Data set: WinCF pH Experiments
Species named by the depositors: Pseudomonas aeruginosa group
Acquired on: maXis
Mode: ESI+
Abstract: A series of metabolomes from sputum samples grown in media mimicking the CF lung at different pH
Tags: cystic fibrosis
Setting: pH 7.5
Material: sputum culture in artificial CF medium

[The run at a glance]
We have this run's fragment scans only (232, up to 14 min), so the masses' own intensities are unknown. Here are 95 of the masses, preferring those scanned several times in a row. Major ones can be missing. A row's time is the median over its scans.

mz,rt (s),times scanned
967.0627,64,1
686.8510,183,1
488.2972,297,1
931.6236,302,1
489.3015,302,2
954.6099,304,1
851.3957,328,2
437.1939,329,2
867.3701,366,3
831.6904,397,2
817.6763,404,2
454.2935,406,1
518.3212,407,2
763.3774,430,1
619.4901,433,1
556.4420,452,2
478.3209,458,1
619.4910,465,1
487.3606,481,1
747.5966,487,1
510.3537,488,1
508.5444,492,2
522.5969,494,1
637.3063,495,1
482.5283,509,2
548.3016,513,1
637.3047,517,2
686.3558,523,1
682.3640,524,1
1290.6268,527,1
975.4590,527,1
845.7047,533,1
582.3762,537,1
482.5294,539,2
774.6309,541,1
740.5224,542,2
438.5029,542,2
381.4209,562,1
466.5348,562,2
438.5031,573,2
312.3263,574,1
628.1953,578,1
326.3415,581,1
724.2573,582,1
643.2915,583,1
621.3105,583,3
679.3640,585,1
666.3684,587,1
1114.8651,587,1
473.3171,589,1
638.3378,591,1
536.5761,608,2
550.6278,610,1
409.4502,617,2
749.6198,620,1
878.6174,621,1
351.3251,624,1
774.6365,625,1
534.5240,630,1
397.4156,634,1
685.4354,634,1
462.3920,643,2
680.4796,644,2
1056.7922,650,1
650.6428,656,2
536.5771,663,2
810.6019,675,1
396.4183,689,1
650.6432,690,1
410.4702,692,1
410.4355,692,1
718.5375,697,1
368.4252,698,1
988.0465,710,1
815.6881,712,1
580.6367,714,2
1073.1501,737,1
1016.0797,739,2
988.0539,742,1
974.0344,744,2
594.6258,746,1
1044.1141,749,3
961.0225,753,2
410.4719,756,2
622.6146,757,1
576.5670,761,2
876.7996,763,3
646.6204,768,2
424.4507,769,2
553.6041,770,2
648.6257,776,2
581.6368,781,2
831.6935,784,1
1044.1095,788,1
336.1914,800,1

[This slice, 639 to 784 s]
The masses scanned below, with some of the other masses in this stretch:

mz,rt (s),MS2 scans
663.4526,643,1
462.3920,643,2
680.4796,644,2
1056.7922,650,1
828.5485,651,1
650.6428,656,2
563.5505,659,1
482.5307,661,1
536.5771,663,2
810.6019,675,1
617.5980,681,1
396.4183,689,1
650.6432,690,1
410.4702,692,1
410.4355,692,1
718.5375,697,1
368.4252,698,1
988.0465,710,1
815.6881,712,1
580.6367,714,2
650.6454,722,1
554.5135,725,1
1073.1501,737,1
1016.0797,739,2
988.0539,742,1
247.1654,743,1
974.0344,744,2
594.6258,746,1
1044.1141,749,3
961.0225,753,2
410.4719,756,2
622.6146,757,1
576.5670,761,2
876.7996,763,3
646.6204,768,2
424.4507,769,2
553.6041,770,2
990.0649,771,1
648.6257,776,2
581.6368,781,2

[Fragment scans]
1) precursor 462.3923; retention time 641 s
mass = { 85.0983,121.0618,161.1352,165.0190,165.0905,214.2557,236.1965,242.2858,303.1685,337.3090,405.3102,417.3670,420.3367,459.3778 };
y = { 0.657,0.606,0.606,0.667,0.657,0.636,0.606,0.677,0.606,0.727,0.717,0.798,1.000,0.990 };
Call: Tentative composition C27H53NNaO3+. This ion alone may not settle the call. Much of the strong signal is not assigned to this ion.

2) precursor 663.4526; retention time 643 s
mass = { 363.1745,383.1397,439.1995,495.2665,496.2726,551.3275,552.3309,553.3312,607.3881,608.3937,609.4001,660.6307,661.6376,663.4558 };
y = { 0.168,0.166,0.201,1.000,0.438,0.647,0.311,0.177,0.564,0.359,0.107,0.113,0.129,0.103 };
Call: Likely Tris(2,4-di-tert-butylphenyl)phosphate, CC(C)(C)c1ccc(OP(=O)(Oc2ccc(C(C)(C)C)cc2C(C)(C)C)Oc2ccc(C(C)(C)C)cc2C(C)(C)C)c(C(C)(C)C)c1 (C42H63O4P, [M+H]+). (p = 0.78).
Assigned peaks: 363.1745 = C27H23O+ | 383.1397 = C22H24O4P+ | 495.2665 = C30H40O4P+ | 551.3275 = C34H48O4P+ | 607.3881 = C38H56O4P+ | 663.4558 = C42H64O4P+ precursor
Chance of each structure for C42H63O4P [M+H]+: Tris(2,4-di-tert-butylphenyl)phosphate, CC(C)(C)c1ccc(OP(=O)(Oc2ccc(C(C)(C)C)cc2C(C)(C)C)Oc2ccc(C(C)(C)C)cc2C(C)(C)C)c(C(C)(C)C)c1: 78% | none of these: 22%

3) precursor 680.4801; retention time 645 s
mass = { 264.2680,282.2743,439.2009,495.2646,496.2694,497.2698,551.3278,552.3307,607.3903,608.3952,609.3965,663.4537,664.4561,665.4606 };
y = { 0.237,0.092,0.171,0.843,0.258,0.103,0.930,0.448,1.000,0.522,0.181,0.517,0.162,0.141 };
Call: Elutes with scan 2, and together they fit one molecule, C42H63O4P, as [M+H]+ there and [M+NH4]+ here. So this ion is probably C42H67NO4P+.
Assigned peaks: 264.2680 = C18H34N+ | 439.2009 = C26H32O4P+ | 495.2646 = C30H40O4P+ | 551.3278 = C34H48O4P+ | 607.3903 = C38H56O4P+ | 608.3952 = C38H57O4P+• | 663.4537 = C42H64O4P+

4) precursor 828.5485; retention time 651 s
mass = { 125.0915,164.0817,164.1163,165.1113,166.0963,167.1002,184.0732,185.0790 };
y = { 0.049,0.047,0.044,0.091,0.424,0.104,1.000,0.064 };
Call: A weak lead: PC 40:9, C48H78NO8P, [M+H]+. (p = 0.57).
Assigned peaks: 165.1113 = C7H17O4+ | 184.0732 = C5H15NO4P+

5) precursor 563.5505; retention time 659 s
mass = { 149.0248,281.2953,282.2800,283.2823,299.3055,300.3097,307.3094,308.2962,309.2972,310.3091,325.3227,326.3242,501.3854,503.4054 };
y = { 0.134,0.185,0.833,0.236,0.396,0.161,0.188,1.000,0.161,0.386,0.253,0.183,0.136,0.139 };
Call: Ion formula C36H71N2O2+; adduct and structure open. (p = 0.92).
Assigned peaks: 281.2953 = C18H37N2+ | 282.2800 = C18H36NO+ | 299.3055 = C18H39N2O+ | 307.3094 = C20H39N2+ | 308.2962 = C20H38NO+ | 310.3091 = C20H40NO+ | 325.3227 = C20H41N2O+

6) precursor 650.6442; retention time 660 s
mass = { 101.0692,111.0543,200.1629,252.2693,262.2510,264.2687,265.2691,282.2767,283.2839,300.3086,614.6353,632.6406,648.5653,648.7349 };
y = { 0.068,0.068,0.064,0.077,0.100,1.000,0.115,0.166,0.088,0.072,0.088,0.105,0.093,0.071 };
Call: Lipid: Cer 18:1;O2/24:0 (C42H83NO3, [M+H]+).
Assigned peaks: 252.2693 = C17H34N+ | 262.2510 = C18H32N+ | 264.2687 = C18H34N+

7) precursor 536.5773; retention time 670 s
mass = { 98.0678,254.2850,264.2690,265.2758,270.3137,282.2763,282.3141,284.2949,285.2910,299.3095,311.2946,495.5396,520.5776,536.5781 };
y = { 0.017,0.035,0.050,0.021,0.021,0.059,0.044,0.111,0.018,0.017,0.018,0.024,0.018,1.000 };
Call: Tentative composition C36H74NO+.

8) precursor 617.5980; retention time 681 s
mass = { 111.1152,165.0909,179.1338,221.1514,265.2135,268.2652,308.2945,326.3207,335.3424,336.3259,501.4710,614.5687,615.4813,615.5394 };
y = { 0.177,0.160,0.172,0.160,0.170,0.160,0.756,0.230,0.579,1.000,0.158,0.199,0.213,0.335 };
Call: Ranked ion formulas (unconfirmed): C40H77N2O2+ 0.10.

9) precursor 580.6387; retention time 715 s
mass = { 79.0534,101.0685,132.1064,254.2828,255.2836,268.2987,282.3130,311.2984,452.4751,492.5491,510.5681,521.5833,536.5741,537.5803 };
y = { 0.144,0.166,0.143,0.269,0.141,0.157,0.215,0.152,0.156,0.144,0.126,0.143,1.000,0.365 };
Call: Tentative composition C39H82NO+.

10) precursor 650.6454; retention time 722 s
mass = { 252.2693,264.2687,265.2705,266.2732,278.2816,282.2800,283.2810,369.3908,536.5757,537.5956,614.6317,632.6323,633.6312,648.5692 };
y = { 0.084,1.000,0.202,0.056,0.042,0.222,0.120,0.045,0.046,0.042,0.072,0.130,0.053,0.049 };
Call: The fragments point to ceramide: Cer 18:1;O2/24:0, C42H83NO3, [M+H]+.
Assigned peaks: 252.2693 = C17H34N+ | 264.2687 = C18H34N+ | 282.2800 = C18H36NO+ | 536.5757 = C36H74NO+ | 537.5956 = C37H77O+ | 632.6323 = C42H82NO2+

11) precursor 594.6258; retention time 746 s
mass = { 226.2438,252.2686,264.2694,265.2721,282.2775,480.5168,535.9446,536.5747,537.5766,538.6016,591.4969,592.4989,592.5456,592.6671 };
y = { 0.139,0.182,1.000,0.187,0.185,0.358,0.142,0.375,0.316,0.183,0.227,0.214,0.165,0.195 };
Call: No annotation.

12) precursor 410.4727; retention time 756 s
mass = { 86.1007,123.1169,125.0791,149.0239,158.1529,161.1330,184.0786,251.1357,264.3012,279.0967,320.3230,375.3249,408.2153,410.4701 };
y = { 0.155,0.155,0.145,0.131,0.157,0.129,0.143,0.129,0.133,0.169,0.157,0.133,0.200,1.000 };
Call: Tentative composition C28H60N+. A better scan would help confirm this. Much of the strong signal is not assigned to this ion.

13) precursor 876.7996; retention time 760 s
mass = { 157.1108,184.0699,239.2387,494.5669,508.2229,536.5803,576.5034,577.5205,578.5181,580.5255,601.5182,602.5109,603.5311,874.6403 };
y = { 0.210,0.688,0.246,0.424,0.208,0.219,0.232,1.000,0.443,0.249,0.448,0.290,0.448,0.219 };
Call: Formula only (level 4): ion C55H106NO6+; adduct uncertain.
Assigned peaks: 494.5669 = C34H72N+ | 577.5205 = C37H69O4+ | 580.5255 = C36H70NO4+ | 603.5311 = C39H71O4+

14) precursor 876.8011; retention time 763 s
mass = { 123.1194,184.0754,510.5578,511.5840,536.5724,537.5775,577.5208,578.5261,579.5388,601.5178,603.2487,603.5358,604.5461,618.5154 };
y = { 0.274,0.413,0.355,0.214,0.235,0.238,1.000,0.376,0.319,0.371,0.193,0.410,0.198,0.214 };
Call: Level 4: C55H106NO6+.
Assigned peaks: 184.0754 = C12H10NO+ | 510.5578 = C34H72NO+ | 536.5724 = C36H74NO+ | 577.5208 = C37H69O4+ | 603.5358 = C39H71O4+

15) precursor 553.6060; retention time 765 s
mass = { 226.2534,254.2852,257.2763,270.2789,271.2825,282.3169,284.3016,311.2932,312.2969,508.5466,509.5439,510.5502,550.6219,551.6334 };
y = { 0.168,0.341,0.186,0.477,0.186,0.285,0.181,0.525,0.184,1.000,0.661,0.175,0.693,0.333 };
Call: Neutral losses: C2H7N to 508.5466.

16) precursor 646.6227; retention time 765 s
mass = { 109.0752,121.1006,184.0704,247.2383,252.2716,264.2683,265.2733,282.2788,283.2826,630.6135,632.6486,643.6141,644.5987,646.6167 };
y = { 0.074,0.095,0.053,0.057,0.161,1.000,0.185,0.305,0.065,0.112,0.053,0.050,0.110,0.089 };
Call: By mass alone: 121.1006 C9H13+, 109.0752 C6H9N2+.

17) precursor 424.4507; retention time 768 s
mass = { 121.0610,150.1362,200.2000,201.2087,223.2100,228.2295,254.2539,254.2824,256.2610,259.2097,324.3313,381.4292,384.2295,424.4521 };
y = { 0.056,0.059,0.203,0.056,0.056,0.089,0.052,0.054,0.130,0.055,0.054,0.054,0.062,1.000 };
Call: Tentative composition C28H58NO+.

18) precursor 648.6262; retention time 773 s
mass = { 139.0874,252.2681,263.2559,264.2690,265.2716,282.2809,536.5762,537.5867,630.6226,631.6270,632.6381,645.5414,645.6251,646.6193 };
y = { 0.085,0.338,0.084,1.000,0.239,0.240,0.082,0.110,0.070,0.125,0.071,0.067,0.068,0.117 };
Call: [M+H]+ of Cer 18:1;O2/24:1, C42H81NO3 (rule-based lipid annotation).
Assigned peaks: 252.2681 = C17H34N+ | 264.2690 = C18H34N+ | 536.5762 = C36H74NO+

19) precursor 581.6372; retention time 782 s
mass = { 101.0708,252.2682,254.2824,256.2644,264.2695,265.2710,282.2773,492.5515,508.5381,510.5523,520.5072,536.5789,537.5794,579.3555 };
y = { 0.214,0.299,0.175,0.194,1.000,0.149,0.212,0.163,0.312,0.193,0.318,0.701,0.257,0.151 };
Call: Neutral losses: C2H7N to 536.5789. By mass alone: 101.0708 C4H9N2O+.

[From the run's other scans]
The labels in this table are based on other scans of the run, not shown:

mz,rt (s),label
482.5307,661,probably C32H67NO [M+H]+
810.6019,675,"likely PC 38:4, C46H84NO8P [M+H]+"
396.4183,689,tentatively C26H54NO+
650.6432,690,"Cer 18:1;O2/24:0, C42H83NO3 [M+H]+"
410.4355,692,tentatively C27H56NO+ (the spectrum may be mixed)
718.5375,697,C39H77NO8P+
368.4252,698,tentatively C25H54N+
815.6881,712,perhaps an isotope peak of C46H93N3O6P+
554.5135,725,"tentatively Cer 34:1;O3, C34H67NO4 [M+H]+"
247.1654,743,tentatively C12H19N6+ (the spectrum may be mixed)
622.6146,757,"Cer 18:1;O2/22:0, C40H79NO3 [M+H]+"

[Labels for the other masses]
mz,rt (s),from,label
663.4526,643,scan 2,"likely Tris(2,4-di-tert-butylphenyl)phosphate, C42H63O4P [M+H]+, usually a lab contaminant"
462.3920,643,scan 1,tentatively C27H53NNaO3+ (the spectrum may be mixed)
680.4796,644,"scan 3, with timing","probably [M+NH4]+ of the molecule that gives 663.4526 (likely Tris(2,4-di-tert-butylphenyl)phosphate), usually a lab contaminant"
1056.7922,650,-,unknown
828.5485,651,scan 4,"tentatively PC 40:9, C48H78NO8P [M+H]+"
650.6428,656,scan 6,"Cer 18:1;O2/24:0, C42H83NO3 [M+H]+"
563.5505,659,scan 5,C36H71N2O2+
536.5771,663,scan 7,tentatively C36H74NO+
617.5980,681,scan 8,unknown
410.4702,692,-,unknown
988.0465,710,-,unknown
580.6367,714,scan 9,tentatively C39H82NO+
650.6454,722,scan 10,"Cer 18:1;O2/24:0, C42H83NO3 [M+H]+"
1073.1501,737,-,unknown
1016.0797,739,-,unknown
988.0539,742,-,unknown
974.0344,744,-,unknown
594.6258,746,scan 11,unknown
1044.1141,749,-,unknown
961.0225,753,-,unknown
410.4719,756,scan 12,tentatively C28H60N+ (the spectrum may be mixed)
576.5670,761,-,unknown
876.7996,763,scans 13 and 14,C55H106NO6+
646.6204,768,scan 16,unknown
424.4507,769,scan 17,tentatively C28H58NO+
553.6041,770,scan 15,unknown
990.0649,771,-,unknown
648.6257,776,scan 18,"Cer 18:1;O2/24:1, C42H81NO3 [M+H]+"
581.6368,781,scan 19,unknown

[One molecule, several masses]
- At 643 s, 2 masses probably come from one molecule, likely Tris(2,4-di-tert-butylphenyl)phosphate (C42H63O4P), usually a lab contaminant: 663.4526 [M+H]+ and 680.4796 [M+NH4]+.